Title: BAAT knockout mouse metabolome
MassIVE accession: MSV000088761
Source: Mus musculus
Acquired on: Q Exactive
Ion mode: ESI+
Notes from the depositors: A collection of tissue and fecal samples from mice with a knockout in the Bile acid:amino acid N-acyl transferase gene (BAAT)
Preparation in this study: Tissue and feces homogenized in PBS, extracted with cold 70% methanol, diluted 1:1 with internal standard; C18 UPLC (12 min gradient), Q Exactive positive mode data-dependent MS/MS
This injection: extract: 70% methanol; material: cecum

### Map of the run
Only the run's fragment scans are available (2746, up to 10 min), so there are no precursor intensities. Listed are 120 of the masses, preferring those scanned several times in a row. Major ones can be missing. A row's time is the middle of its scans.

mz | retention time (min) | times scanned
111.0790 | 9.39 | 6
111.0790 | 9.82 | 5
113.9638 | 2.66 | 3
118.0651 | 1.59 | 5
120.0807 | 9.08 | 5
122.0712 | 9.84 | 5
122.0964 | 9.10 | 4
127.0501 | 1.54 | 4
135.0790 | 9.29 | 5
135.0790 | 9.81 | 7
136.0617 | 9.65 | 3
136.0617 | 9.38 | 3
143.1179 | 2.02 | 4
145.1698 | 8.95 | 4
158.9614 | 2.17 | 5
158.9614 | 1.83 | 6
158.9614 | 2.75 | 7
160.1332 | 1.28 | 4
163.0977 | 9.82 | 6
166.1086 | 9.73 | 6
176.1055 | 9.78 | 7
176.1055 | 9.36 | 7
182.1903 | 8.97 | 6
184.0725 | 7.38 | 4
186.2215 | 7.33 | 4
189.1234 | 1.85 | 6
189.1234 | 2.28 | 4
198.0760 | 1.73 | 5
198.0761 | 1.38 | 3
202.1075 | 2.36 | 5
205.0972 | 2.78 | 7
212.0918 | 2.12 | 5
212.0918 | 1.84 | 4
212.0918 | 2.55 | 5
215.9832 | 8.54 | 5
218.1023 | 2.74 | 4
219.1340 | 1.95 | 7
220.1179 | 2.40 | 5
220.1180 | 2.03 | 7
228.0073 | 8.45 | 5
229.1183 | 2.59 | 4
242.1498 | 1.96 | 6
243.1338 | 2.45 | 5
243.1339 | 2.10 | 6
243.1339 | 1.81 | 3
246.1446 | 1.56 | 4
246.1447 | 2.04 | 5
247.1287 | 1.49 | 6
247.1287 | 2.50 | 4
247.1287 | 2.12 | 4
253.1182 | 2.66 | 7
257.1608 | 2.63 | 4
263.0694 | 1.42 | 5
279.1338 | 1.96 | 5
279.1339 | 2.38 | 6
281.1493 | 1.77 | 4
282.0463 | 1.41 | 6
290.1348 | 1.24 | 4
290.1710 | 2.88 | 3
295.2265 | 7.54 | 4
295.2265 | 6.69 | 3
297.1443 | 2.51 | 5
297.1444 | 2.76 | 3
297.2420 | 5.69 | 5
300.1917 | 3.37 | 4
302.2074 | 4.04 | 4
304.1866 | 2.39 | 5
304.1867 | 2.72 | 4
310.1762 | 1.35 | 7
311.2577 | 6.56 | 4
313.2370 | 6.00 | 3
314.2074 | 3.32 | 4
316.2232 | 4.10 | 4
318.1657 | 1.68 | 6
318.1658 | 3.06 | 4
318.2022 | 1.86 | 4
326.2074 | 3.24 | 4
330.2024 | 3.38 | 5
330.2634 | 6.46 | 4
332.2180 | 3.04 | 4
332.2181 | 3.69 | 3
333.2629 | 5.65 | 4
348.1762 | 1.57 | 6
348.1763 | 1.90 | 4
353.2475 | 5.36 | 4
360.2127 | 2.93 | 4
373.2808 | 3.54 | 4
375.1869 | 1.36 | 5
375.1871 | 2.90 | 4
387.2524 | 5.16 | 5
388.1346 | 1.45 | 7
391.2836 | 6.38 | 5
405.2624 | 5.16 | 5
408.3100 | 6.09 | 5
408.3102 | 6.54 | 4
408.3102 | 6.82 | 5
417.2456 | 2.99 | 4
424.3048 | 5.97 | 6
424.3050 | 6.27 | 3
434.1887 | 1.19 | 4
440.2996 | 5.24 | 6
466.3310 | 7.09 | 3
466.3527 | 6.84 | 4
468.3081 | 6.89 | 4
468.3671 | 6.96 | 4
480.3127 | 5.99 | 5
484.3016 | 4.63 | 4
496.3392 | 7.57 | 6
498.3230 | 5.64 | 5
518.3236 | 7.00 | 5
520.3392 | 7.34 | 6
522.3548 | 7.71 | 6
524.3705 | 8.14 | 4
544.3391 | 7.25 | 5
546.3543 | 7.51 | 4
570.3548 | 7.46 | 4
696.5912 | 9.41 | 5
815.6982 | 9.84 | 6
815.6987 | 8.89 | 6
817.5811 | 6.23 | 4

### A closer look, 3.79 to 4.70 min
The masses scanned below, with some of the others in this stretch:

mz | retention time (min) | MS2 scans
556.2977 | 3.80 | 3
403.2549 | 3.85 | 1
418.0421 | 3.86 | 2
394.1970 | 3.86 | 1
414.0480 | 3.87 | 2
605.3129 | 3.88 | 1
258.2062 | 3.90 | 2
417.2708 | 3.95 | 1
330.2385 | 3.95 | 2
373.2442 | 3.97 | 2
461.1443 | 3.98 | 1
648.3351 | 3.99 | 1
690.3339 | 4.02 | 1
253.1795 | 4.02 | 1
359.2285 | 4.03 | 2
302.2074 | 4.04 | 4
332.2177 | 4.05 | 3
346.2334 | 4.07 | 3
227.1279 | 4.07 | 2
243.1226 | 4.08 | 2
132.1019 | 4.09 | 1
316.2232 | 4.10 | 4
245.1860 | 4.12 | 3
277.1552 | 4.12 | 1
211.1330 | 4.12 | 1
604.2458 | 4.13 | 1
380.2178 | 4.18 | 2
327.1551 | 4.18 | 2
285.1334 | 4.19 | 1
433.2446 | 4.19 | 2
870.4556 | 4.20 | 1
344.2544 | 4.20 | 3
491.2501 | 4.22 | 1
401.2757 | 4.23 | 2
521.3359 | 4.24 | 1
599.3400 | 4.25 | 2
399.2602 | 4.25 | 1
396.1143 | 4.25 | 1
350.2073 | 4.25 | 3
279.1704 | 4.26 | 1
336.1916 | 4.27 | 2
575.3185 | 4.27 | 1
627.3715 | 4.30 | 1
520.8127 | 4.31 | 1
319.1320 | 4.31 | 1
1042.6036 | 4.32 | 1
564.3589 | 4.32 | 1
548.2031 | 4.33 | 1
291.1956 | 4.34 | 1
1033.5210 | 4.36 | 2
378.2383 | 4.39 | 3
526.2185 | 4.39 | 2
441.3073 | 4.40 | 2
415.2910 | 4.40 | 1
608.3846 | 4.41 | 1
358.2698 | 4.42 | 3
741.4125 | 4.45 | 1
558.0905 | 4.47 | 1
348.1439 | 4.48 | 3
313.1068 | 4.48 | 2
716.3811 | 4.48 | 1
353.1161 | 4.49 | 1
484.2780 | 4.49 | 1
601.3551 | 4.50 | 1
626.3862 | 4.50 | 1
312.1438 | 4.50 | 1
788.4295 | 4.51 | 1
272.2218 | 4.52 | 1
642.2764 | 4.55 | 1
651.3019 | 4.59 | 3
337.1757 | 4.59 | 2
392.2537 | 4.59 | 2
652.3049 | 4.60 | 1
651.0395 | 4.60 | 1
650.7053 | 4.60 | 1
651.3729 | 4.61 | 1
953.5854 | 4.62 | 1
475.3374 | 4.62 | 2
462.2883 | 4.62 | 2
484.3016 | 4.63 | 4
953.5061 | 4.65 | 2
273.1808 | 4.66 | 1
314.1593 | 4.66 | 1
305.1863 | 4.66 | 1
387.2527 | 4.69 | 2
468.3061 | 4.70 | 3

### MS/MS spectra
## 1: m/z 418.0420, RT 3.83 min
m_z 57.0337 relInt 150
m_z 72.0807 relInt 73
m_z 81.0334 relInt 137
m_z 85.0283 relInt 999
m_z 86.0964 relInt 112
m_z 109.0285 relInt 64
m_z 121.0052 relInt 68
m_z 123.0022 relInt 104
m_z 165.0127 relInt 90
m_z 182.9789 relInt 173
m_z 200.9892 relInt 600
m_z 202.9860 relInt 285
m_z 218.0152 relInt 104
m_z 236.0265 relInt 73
Small ions: 109.0285 C6H5O2+, 86.0964 C5H12N+, 85.0283 C4H5O2+, 81.0334 C5H5O+, 72.0807 C4H10N+, 57.0337 C3H5O+.

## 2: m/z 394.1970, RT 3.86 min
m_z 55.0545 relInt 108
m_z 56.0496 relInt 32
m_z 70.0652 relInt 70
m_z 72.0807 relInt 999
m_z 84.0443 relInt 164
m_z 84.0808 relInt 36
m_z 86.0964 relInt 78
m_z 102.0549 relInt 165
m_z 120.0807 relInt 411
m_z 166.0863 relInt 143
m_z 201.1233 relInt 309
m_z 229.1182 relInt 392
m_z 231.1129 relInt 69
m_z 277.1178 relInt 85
Likely Val-Glu-Phe, CC(C)C(N)C(=O)NC(CCC(=O)O)C(=O)NC(Cc1ccccc1)C(=O)O or a close isomer (C19H27N3O6, [M+H]+). (p = 0.71).
Assigned peaks: 55.0545 C4H7+ | 70.0652 C4H8N+ | 72.0807 C4H10N+ | 84.0443 C4H6NO+ | 86.0964 C5H12N+ | 102.0549 C4H8NO2+ | 120.0807 C8H10N+ | 166.0863 C9H12NO2+ | 201.1233 C9H17N2O3+ | 229.1182 C10H17N2O4+ | 231.1129 C13H15N2O2+ | 277.1178 C14H17N2O4+

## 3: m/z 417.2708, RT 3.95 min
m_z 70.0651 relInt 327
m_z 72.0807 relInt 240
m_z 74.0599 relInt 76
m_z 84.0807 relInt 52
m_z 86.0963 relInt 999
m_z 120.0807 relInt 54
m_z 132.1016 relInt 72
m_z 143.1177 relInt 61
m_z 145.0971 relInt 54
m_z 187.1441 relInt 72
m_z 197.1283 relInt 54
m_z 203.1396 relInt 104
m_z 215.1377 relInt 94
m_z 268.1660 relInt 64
Ion C19H37N4O6+, likely [M+H]+ of C19H36N4O6; structure open. (p = 0.87).
Assigned peaks: 70.0651 C4H8N+ | 72.0807 C4H10N+ | 74.0599 C3H8NO+ | 84.0807 C5H10N+ | 86.0963 C5H12N+ | 120.0807 C8H10N+ | 132.1016 C6H14NO2+ | 143.1177 C7H15N2O+ | 145.0971 C6H13N2O2+ | 187.1441 C9H19N2O2+ | 197.1283 C10H17N2O2+ | 203.1396 C9H19N2O3+ | 268.1660 C13H22N3O3+

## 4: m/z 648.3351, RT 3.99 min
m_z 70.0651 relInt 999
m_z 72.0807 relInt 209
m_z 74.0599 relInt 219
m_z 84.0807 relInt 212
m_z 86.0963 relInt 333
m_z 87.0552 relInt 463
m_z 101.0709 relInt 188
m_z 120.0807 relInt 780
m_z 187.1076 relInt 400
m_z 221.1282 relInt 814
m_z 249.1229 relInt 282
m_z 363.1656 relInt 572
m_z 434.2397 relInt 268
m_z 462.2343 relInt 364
Small ions: 120.0807 C8H10N+, 101.0709 C4H9N2O+, 87.0552 C3H7N2O+, 86.0963 C5H12N+, 84.0807 C5H10N+, 74.0599 C3H8NO+, 72.0807 C4H10N+, 70.0651 C4H8N+.

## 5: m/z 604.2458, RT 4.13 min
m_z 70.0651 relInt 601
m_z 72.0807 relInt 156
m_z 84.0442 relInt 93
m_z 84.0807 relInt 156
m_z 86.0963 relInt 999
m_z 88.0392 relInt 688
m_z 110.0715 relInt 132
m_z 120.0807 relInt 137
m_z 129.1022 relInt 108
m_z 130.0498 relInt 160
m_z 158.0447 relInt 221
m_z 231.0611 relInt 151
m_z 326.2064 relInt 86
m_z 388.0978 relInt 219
Tentative formulas, best first: C24H38N5O13+ 0.38. Small ions: 158.0447 C6H8NO4+, 130.0498 C5H8NO3+, 129.1022 C6H13N2O+, 120.0807 C8H10N+, 110.0715 C5H8N3+, 88.0392 C3H6NO2+, 86.0963 C5H12N+, 84.0807 C5H10N+, 84.0442 C4H6NO+, 72.0807 C4H10N+, 70.0651 C4H8N+.

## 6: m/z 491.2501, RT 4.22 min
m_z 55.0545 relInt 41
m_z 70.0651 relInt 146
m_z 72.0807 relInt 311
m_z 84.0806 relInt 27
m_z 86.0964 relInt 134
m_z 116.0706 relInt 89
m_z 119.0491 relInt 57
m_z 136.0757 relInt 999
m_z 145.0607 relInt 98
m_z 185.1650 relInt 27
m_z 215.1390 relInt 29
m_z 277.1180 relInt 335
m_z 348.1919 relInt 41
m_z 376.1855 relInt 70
Ion C24H35N4O7+, likely [M+H]+ of C24H34N4O7; structure open. (p = 0.99).
Structure candidates for C24H34N4O7 [M+H]+, most likely first: CC(=O)NC(C)C(=O)NC(Cc1ccc(O)cc1)C(=O)NC(C(=O)N1CCCC1C(=O)O)C(C)C (in silico) 22% | not listed 78%
Assigned peaks: 55.0545 C4H7+ | 70.0651 C4H8N+ | 72.0807 C4H10N+ | 86.0964 C5H12N+ | 116.0706 C5H10NO2+ | 119.0491 C8H7O+ | 136.0757 C8H10NO+ | 145.0607 C5H9N2O3+ | 277.1180 C14H17N2O4+ | 348.1919 C18H26N3O4+ | 376.1855 C19H26N3O5+

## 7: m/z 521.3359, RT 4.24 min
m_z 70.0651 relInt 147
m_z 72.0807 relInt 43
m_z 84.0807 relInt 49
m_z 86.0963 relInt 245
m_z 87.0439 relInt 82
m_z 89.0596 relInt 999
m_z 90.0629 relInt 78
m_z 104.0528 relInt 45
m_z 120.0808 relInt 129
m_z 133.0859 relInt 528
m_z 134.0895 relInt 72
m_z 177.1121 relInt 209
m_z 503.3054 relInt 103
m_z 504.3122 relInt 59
The ion is C22H50NO12+. (p = 0.93) Class: Organooxygen compounds. The selected precursor is its M+1 isotope peak.

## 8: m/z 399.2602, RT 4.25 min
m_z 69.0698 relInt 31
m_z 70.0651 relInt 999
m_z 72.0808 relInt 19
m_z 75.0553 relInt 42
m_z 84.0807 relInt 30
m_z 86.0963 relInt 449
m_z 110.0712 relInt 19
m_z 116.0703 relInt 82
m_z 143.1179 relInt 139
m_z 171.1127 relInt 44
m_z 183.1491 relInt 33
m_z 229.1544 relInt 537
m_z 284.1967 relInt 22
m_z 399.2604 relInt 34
Ion C19H35N4O5+, likely [M+H]+ of C19H34N4O5; structure open. (p = 1.00). Class: Polypeptides.
Structure candidates for C19H34N4O5 [M+H]+, most likely first: CCC(C)C(NC(=O)CN)C(=O)NC(C(=O)N1CCCC1C(=O)O)C(C)CC (in silico) 7% | CCC(C)C(NC(=O)CN)C(=O)NC(CC(C)C)C(=O)N1CCCC1C(=O)O (in silico) 6% | not listed 87%
Assigned peaks: 70.0651 C4H8N+ | 75.0553 C2H7N2O+ | 86.0963 C5H12N+ | 116.0703 C5H10NO2+ | 143.1179 C7H15N2O+ | 171.1127 C8H15N2O2+ | 229.1544 C11H21N2O3+ | 399.2604 C19H35N4O5+ (precursor)

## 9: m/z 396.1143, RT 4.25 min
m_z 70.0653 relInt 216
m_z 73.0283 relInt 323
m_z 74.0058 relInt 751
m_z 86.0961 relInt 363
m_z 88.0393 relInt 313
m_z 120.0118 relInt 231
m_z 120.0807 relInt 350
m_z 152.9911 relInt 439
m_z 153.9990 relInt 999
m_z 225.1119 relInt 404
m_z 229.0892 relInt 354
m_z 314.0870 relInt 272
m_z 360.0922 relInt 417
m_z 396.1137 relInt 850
Ion formula probably C15H26NO7S2+. (p = 0.66).
Structure candidates for C15H25NO7S2 [M+H]+, most likely first: NC(CSSC(CC(=O)CCCCCCCC(=O)O)C(=O)O)C(=O)O (in silico) 11% | not listed 89%
Assigned peaks: 70.0653 C4H8N+ | 73.0283 C3H5O2+ | 74.0058 C2H4NS+ | 86.0961 C5H12N+ | 88.0393 C3H6NO2+ | 120.0118 C3H6NO2S+ | 120.0807 C8H10N+ | 225.1119 C12H17O4+ | 229.0892 C11H17O3S+ | 314.0870 C14H20NO3S2+ | 360.0922 C15H22NO5S2+ | 396.1137 C15H26NO7S2+ (precursor)

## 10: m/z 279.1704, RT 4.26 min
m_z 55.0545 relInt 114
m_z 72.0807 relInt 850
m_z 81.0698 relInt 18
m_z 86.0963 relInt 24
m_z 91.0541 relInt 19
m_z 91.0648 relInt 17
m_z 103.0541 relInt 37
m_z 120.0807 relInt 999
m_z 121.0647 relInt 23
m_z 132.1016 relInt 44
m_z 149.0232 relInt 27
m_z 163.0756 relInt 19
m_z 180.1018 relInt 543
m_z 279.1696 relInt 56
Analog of Valylphenylalanine (CC(C)C(N)C(=O)NC(Cc1ccccc1)C(=O)O); mass difference +14.0157, +CH2. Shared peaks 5, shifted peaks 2. Ion C15H23N2O3+, neutral C15H22N2O3. Reads as one more CH2 (methylated form or homolog). The formula is firmer than the structure.
Assigned peaks: 72.0807 C4H10N+ | 81.0698 C6H9+ | 86.0963 C5H12N+ | 91.0541 C7H7+ | 103.0541 C8H7+ | 120.0807 C8H10N+ | 121.0647 C8H9O+ | 163.0756 C10H11O2+ | 180.1018 C10H14NO2+ | 279.1696 C15H23N2O3+ (precursor)

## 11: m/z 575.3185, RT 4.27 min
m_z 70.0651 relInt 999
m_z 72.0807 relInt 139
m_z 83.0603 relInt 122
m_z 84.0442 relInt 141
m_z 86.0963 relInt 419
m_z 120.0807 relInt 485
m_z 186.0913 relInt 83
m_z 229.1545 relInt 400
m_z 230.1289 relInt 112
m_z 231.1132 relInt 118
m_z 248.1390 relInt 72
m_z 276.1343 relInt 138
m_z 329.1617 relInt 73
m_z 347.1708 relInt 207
Ion C28H43N6O7+, likely [M+H]+ of C28H42N6O7; structure open. (p = 0.97). Class: Polypeptides.
Assigned peaks: 70.0651 C4H8N+ | 72.0807 C4H10N+ | 83.0603 C4H7N2+ | 84.0442 C4H6NO+ | 86.0963 C5H12N+ | 120.0807 C8H10N+ | 186.0913 C12H12NO+ | 229.1545 C11H21N2O3+ | 230.1289 C13H16N3O+ | 231.1132 C13H15N2O2+ | 248.1390 C13H18N3O2+ | 276.1343 C14H18N3O3+ | 347.1708 C17H23N4O4+

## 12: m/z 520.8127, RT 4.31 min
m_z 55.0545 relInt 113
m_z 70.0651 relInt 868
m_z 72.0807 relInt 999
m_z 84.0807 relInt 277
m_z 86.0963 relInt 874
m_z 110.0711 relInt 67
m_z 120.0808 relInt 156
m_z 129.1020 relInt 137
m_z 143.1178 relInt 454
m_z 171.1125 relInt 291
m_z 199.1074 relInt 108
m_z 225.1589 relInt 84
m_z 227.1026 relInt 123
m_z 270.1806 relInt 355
Small ions: 171.1125 C8H15N2O2+, 143.1178 C7H15N2O+, 129.1020 C6H13N2O+, 120.0808 C8H10N+, 110.0711 C5H8N3+, 86.0963 C5H12N+, 84.0807 C5H10N+, 72.0807 C4H10N+, 70.0651 C4H8N+, 55.0545 C4H7+.

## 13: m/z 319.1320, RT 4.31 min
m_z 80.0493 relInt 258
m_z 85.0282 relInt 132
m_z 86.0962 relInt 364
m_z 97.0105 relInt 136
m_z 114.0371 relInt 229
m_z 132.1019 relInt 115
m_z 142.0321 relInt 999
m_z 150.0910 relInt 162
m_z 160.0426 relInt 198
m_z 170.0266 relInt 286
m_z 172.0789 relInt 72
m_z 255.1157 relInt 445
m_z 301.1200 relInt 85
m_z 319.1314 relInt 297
C13H23N2O5S+ fits the precursor's mass; [M+H]+ of C13H22N2O5S. Structure not assigned.
Assigned peaks: 80.0493 C5H6N+ | 85.0282 C4H5O2+ | 86.0962 C5H12N+ | 97.0105 C5H5S+ | 114.0371 C5H8NS+ | 132.1019 C6H14NO2+ | 142.0321 C6H8NOS+ | 150.0910 C9H12NO+ | 160.0426 C6H10NO2S+ | 170.0266 C7H8NO2S+ | 172.0789 C8H14NOS+ | 255.1157 C12H19N2O2S+ | 319.1314 C13H23N2O5S+ (precursor)

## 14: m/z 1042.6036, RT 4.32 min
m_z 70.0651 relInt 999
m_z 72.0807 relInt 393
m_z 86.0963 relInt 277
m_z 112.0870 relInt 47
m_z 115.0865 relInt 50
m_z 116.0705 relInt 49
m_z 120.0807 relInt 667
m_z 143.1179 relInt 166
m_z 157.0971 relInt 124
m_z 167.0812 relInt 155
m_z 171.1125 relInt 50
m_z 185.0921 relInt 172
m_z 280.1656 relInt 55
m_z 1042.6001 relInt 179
The ion is C49H80N13O12+. (p = 0.91). Class: Polypeptides.
Assigned peaks: 70.0651 C4H8N+ | 72.0807 C4H10N+ | 86.0963 C5H12N+ | 112.0870 C5H10N3+ | 115.0865 C5H11N2O+ | 116.0705 C5H10NO2+ | 120.0807 C8H10N+ | 143.1179 C7H15N2O+ | 157.0971 C7H13N2O2+ | 167.0812 C8H11N2O2+ | 171.1125 C8H15N2O2+ | 185.0921 C8H13N2O3+ | 280.1656 C14H22N3O3+ | 1042.6001 C49H80N13O12+ (precursor)

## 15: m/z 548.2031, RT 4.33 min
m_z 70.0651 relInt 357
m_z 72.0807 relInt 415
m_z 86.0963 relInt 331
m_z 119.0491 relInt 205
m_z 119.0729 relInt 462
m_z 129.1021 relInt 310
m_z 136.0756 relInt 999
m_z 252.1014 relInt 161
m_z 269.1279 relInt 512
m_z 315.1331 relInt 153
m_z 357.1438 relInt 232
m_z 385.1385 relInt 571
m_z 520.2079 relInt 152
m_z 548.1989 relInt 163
Ion C29H30N3O8+, likely [M+H]+ of C29H29N3O8; structure open. (p = 0.96). Class: Carboxylic acids and derivatives.
Structure candidates for C29H29N3O8 [M+H]+, most likely first: CC(=O)NC1Cc2cccc(c2)Oc2cc(ccc2O)CC(C(=O)O)NC(=O)C(Cc2ccc(O)cc2)NC1=O 26% | CC(=O)NC1Cc2ccc(cc2)Oc2cc(ccc2O)CC(C(=O)O)N=C(O)C(Cc2ccc(O)cc2)N=C1O 19% | CC(=O)NC1Cc2ccc(O)c(c2)Oc2ccc(cc2)CC(C(=O)O)NC(=O)C(Cc2ccc(O)cc2)NC1=O (in silico) 3% | not listed 52%
Assigned peaks: 70.0651 C4H8N+ | 72.0807 C4H10N+ | 86.0963 C5H12N+ | 119.0491 C8H7O+ | 119.0729 C8H9N+• | 129.1021 C6H13N2O+ | 136.0756 C8H10NO+ | 252.1014 C16H14NO2+ | 269.1279 C16H17N2O2+ | 315.1331 C17H19N2O4+ | 357.1438 C19H21N2O5+ | 385.1385 C20H21N2O6+ | 520.2079 C28H30N3O7+ | 548.1989 C29H30N3O8+ (precursor)

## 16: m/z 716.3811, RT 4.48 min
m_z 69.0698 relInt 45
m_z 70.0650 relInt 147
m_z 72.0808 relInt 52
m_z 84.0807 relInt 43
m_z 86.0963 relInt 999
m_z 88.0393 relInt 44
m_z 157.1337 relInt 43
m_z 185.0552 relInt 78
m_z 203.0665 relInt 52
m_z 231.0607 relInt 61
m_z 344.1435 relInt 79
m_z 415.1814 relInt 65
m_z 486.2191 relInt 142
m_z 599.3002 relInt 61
Ion C31H54N7O12+, likely [M+H]+ of C31H53N7O12; structure open. (p = 0.96). Class: Carboxylic acids and derivatives.
Assigned peaks: 69.0698 C5H9+ | 70.0650 C4H8N+ | 72.0808 C4H10N+ | 84.0807 C5H10N+ | 86.0963 C5H12N+ | 88.0393 C3H6NO2+ | 157.1337 C8H17N2O+ | 185.0552 C7H9N2O4+ | 231.0607 C8H11N2O6+ | 344.1435 C26H18N+ | 486.2191 C20H32N5O9+

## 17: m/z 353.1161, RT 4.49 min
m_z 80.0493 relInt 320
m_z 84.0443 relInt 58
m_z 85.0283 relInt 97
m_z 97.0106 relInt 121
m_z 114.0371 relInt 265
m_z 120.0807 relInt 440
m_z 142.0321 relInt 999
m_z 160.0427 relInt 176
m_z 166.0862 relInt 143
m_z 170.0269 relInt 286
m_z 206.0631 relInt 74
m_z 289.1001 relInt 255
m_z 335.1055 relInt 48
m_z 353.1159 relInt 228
The ion is C16H21N2O5S+. (p = 0.95). Class: Carboxylic acids and derivatives.
Assigned peaks: 80.0493 C5H6N+ | 84.0443 C4H6NO+ | 85.0283 C4H5O2+ | 97.0106 C5H5S+ | 114.0371 C5H8NS+ | 120.0807 C8H10N+ | 142.0321 C6H8NOS+ | 160.0427 C6H10NO2S+ | 166.0862 C9H12NO2+ | 170.0269 C7H8NO2S+ | 206.0631 C11H12NOS+ | 289.1001 C15H17N2O2S+ | 335.1055 C16H19N2O4S+ | 353.1159 C16H21N2O5S+ (precursor)

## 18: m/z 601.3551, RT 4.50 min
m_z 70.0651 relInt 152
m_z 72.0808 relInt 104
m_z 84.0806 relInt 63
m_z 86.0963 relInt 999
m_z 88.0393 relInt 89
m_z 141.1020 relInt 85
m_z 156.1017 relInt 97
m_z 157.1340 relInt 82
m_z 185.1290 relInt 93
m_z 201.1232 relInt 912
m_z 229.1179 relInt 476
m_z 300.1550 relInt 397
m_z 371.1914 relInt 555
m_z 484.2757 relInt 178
Ion C27H49N6O9+, likely [M+H]+ of C27H48N6O9; structure open. (p = 0.99). Class: Carboxylic acids and derivatives.
Assigned peaks: 70.0651 C4H8N+ | 72.0808 C4H10N+ | 84.0806 C5H10N+ | 86.0963 C5H12N+ | 88.0393 C3H6NO2+ | 141.1020 C7H13N2O+ | 156.1017 C8H14NO2+ | 157.1340 C8H17N2O+ | 185.1290 C9H17N2O2+ | 201.1232 C9H17N2O3+ | 229.1179 C10H17N2O4+ | 300.1550 C13H22N3O5+ | 371.1914 C16H27N4O6+ | 484.2757 C22H38N5O7+

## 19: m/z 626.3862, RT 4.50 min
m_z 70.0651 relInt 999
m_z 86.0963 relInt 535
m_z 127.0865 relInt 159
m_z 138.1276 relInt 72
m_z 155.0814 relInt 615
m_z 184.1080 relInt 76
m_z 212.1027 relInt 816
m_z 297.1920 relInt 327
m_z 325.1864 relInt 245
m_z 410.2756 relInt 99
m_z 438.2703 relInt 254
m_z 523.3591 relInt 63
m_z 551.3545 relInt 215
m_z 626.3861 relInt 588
Ion C29H52N7O8+, likely [M+H]+ of C29H51N7O8; structure open. (p = 0.93). Class: Polypeptides.
Assigned peaks: 70.0651 C4H8N+ | 86.0963 C5H12N+ | 127.0865 C6H11N2O+ | 138.1276 C9H16N+ | 155.0814 C7H11N2O2+ | 184.1080 C8H14N3O2+ | 212.1027 C9H14N3O3+ | 297.1920 C14H25N4O3+ | 438.2703 C21H36N5O5+ | 523.3591 C26H47N6O5+ | 551.3545 C27H47N6O6+ | 626.3861 C29H52N7O8+ (precursor)

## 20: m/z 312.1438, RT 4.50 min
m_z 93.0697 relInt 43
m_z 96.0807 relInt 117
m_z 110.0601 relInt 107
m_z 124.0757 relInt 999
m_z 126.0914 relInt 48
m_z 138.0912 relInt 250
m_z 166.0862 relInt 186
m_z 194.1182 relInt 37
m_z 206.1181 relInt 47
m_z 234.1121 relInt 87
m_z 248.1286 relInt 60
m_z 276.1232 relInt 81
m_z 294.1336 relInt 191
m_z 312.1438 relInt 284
The ion is C15H22NO6+. (p = 0.99).
Assigned peaks: 93.0697 C7H9+ | 96.0807 C6H10N+ | 110.0601 C6H8NO+ | 124.0757 C7H10NO+ | 126.0914 C7H12NO+ | 138.0912 C8H12NO+ | 166.0862 C9H12NO2+ | 206.1181 C12H16NO2+ | 234.1121 C13H16NO3+ | 248.1286 C14H18NO3+ | 276.1232 C15H18NO4+ | 294.1336 C15H20NO5+ | 312.1438 C15H22NO6+ (precursor)

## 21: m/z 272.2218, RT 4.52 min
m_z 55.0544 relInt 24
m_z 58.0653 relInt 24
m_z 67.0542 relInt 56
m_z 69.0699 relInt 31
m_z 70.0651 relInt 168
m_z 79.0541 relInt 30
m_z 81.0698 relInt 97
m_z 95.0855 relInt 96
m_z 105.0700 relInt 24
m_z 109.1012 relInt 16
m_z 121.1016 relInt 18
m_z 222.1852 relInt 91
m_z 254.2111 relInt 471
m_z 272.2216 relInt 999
Tentatively COC(=O)CCCCCCCC1CCC(O)C(C)N1 (C15H29NO3, [M+H]+). (p = 0.67).
Structure candidates for C15H29NO3 [M+H]+, most likely first: COC(=O)CCCCCCCC1CCC(O)C(C)N1 67% | not listed 33%
Assigned peaks: 55.0544 C4H7+ | 58.0653 C3H8N+ | 67.0542 C5H7+ | 69.0699 C5H9+ | 70.0651 C4H8N+ | 79.0541 C6H7+ | 81.0698 C6H9+ | 95.0855 C7H11+ | 105.0700 C8H9+ | 222.1852 C14H24NO+ | 254.2111 C15H28NO2+ | 272.2216 C15H30NO3+ (precursor)

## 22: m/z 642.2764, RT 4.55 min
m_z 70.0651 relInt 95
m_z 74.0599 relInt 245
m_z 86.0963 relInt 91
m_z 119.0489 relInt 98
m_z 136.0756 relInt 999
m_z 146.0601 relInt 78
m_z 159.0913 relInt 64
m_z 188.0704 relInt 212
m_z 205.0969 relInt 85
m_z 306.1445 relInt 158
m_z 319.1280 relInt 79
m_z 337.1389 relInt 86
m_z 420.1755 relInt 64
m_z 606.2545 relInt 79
Ion C31H40N5O10+, likely [M+H]+ of C31H39N5O10; structure open. (p = 0.99).
Structure candidates for C31H39N5O10 [M+H]+, most likely first: CC(O)C(=O)NC(C(=O)NC(Cc1ccc(O)cc1)C(=O)NC(C(=O)NC(Cc1c[nH]c2ccccc12)C(=O)O)C(C)O)C(C)O (in silico) 21% | not listed 79%
Assigned peaks: 70.0651 C4H8N+ | 74.0599 C3H8NO+ | 86.0963 C5H12N+ | 119.0489 C8H7O+ | 136.0756 C8H10NO+ | 146.0601 C9H8NO+ | 159.0913 C10H11N2+ | 188.0704 C11H10NO2+ | 205.0969 C11H13N2O2+ | 306.1445 C15H20N3O4+ | 319.1280 C16H19N2O5+ | 337.1389 C16H21N2O6+ | 420.1755 C20H26N3O7+ | 606.2545 C31H36N5O8+

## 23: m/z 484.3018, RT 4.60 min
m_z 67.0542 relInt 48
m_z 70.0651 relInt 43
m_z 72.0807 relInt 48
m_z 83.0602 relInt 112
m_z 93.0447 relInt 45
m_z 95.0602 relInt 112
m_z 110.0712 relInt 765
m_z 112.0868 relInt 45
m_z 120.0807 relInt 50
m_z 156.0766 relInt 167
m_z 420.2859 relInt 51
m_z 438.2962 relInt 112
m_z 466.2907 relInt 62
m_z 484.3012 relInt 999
Ion C24H42N3O7+, likely [M+H]+ of C24H41N3O7; structure open. (p = 0.81).
Assigned peaks: 67.0542 C5H7+ | 70.0651 C4H8N+ | 72.0807 C4H10N+ | 83.0602 C4H7N2+ | 93.0447 C5H5N2+ | 95.0602 C5H7N2+ | 110.0712 C5H8N3+ | 112.0868 C5H10N3+ | 120.0807 C8H10N+ | 156.0766 C6H10N3O2+ | 420.2859 C23H38N3O4+ | 438.2962 C23H40N3O5+ | 466.2907 C24H40N3O6+ | 484.3012 C24H42N3O7+ (precursor)

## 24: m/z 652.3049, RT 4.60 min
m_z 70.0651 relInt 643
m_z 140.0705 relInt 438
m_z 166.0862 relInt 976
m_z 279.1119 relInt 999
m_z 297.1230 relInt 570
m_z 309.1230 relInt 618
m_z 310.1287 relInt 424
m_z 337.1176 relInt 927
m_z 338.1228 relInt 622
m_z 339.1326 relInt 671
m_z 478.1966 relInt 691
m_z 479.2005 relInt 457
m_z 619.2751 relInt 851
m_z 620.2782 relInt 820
Ion C34H43N4O9+, likely [M+H]+ of C34H42N4O9; structure open. The selected precursor is its M+1 isotope peak. (p = 0.81)

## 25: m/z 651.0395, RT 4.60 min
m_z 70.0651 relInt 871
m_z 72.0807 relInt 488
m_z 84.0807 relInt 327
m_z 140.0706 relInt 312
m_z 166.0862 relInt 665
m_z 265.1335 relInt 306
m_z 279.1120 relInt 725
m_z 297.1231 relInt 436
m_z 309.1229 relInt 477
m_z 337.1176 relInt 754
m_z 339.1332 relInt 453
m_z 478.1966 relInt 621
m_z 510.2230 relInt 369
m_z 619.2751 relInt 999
Small ions: 140.0706 C7H10NO2+, 84.0807 C5H10N+, 72.0807 C4H10N+, 70.0651 C4H8N+.

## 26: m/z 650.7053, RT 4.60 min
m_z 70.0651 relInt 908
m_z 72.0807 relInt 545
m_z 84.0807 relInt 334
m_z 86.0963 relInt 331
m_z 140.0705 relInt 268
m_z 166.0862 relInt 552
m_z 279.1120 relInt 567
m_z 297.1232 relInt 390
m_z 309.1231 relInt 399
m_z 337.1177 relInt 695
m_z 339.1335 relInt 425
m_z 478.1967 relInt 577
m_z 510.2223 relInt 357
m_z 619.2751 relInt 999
Small ions: 140.0705 C7H10NO2+, 86.0963 C5H12N+, 84.0807 C5H10N+, 72.0807 C4H10N+, 70.0651 C4H8N+.

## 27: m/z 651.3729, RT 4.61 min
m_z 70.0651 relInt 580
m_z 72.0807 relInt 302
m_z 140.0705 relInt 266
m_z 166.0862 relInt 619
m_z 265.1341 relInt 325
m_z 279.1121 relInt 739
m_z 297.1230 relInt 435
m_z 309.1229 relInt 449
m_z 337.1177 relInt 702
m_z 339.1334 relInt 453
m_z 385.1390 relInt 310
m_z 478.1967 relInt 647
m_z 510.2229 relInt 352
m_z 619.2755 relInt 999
Small ions: 140.0705 C7H10NO2+, 72.0807 C4H10N+, 70.0651 C4H8N+.

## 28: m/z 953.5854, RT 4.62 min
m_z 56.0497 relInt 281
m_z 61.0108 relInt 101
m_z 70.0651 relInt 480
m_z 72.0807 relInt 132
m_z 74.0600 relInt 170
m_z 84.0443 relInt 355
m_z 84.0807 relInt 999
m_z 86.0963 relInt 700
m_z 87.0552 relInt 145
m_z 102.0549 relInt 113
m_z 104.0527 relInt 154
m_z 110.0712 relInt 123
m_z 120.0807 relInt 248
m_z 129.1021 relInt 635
Small ions: 129.1021 C6H13N2O+, 120.0807 C8H10N+, 110.0712 C5H8N3+, 102.0549 C4H8NO2+, 87.0552 C3H7N2O+, 86.0963 C5H12N+, 84.0807 C5H10N+, 84.0443 C4H6NO+, 74.0600 C3H8NO+, 72.0807 C4H10N+, 70.0651 C4H8N+, 56.0497 C3H6N+.

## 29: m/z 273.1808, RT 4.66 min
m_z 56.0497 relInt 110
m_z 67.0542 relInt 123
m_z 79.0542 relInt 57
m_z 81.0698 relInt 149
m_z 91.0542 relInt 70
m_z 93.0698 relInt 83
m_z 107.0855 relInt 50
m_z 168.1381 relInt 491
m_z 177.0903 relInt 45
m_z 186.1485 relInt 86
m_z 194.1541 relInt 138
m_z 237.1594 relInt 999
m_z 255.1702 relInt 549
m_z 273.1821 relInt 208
Ion formula probably C13H25N2O4+. The call may need more than this one scan. (p = 0.62).
Assigned peaks: 56.0497 C3H6N+ | 67.0542 C5H7+ | 79.0542 C6H7+ | 81.0698 C6H9+ | 91.0542 C7H7+ | 93.0698 C7H9+ | 107.0855 C8H11+ | 168.1381 C10H18NO+ | 177.0903 C11H13O2+ | 186.1485 C10H20NO2+ | 194.1541 C12H20NO+ | 237.1594 C13H21N2O2+ | 255.1702 C13H23N2O3+ | 273.1821 C13H25N2O4+ (precursor)

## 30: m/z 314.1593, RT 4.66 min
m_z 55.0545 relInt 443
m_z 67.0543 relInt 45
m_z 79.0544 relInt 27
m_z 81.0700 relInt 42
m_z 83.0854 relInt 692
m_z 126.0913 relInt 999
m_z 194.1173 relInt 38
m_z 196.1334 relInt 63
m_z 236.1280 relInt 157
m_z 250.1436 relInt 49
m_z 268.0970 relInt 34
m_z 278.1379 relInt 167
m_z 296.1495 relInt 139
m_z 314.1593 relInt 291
The ion is C15H24NO6+. (p = 0.97). Class: Carboxylic acids and derivatives.
Assigned peaks: 55.0545 C4H7+ | 67.0543 C5H7+ | 81.0700 C6H9+ | 83.0854 C6H11+ | 126.0913 C7H12NO+ | 196.1334 C11H18NO2+ | 236.1280 C13H18NO3+ | 250.1436 C14H20NO3+ | 278.1379 C15H20NO4+ | 296.1495 C15H22NO5+ | 314.1593 C15H24NO6+ (precursor)

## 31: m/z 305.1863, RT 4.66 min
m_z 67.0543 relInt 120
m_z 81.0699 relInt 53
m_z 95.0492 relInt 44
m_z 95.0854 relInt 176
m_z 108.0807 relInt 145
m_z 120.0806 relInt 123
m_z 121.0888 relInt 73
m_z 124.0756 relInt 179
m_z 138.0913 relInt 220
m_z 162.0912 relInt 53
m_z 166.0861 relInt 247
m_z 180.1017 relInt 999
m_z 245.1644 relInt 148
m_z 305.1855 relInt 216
The ion is C17H25N2O3+. (p = 0.98).
Assigned peaks: 67.0543 C5H7+ | 81.0699 C6H9+ | 95.0492 C6H7O+ | 95.0854 C7H11+ | 108.0807 C7H10N+ | 120.0806 C8H10N+ | 124.0756 C7H10NO+ | 138.0913 C8H12NO+ | 162.0912 C10H12NO+ | 166.0861 C9H12NO2+ | 180.1017 C10H14NO2+ | 245.1644 C15H21N2O+ | 305.1855 C17H25N2O3+ (precursor)

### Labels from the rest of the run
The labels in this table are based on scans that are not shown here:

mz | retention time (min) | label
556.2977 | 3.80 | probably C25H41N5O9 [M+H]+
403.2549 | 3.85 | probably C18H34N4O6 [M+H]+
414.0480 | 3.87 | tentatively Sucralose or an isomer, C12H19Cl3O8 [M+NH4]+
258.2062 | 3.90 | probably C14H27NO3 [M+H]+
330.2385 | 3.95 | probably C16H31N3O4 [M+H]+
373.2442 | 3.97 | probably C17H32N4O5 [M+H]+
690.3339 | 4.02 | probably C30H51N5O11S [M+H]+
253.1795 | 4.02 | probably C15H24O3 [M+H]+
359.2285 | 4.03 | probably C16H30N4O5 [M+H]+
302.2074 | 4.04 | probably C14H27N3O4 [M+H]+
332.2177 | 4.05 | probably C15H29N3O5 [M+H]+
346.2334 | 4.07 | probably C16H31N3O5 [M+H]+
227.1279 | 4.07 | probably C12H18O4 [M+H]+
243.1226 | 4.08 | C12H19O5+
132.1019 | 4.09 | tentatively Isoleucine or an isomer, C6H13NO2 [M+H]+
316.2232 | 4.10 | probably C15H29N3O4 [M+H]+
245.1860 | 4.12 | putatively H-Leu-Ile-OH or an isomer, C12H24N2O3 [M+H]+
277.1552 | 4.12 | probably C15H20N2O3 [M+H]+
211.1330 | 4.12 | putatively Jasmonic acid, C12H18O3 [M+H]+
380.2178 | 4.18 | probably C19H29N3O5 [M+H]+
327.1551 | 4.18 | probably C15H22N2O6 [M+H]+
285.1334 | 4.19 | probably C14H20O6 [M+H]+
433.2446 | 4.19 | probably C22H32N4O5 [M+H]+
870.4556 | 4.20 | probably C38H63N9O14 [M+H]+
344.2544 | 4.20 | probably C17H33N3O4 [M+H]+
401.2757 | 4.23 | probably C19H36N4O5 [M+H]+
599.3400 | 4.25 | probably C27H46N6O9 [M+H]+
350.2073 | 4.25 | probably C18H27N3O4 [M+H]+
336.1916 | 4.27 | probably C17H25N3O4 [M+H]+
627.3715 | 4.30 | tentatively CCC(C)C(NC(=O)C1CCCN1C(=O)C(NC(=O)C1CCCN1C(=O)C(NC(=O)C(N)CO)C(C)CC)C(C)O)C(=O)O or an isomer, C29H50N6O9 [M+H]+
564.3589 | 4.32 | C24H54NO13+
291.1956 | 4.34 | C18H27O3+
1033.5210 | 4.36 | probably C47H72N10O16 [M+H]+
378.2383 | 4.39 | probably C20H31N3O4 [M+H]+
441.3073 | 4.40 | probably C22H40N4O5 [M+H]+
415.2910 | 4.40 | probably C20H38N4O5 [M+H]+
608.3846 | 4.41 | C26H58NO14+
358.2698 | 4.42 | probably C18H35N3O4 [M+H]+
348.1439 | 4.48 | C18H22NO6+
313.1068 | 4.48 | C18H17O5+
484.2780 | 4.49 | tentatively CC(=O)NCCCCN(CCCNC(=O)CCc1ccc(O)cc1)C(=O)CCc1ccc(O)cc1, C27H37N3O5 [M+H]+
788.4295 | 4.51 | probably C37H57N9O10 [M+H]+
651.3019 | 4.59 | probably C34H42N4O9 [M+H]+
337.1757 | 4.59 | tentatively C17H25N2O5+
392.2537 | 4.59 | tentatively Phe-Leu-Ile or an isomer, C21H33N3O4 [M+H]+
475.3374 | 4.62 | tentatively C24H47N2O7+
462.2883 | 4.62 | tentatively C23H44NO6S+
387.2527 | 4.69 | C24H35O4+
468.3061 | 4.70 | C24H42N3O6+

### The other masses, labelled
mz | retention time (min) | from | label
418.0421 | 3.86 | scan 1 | not assigned
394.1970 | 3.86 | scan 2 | likely Val-Glu-Phe or an isomer, C19H27N3O6 [M+H]+
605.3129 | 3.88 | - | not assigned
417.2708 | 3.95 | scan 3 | probably C19H36N4O6 [M+H]+
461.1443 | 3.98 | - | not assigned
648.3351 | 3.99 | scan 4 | not assigned
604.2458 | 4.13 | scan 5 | not assigned
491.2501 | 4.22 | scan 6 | probably C24H34N4O7 [M+H]+
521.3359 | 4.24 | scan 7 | perhaps an isotope peak of C22H50NO12+
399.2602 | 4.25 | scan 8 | probably C19H34N4O5 [M+H]+
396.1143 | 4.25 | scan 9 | tentatively C15H26NO7S2+
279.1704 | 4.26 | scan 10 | C15H23N2O3+
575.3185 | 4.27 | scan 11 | probably C28H42N6O7 [M+H]+
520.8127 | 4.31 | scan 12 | not assigned
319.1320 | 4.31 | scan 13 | probably C13H22N2O5S [M+H]+
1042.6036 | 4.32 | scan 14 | C49H80N13O12+
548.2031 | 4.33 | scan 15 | probably C29H29N3O8 [M+H]+
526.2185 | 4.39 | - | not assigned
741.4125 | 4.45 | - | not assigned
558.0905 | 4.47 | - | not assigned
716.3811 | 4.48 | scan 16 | probably C31H53N7O12 [M+H]+
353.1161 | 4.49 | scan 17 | C16H21N2O5S+
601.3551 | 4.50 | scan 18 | probably C27H48N6O9 [M+H]+
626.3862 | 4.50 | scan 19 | probably C29H51N7O8 [M+H]+
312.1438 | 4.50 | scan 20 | C15H22NO6+
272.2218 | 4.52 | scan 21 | tentatively COC(=O)CCCCCCCC1CCC(O)C(C)N1, C15H29NO3 [M+H]+
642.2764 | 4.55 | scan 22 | probably C31H39N5O10 [M+H]+
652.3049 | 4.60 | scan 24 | perhaps an isotope peak of C34H43N4O9+
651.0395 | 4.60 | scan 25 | not assigned
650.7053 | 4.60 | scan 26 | not assigned
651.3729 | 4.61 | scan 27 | not assigned
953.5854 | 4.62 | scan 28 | not assigned
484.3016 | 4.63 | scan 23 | probably C24H41N3O7 [M+H]+
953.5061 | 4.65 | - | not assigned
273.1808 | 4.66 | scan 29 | tentatively C13H25N2O4+
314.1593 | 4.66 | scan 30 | C15H24NO6+
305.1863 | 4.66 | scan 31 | C17H25N2O3+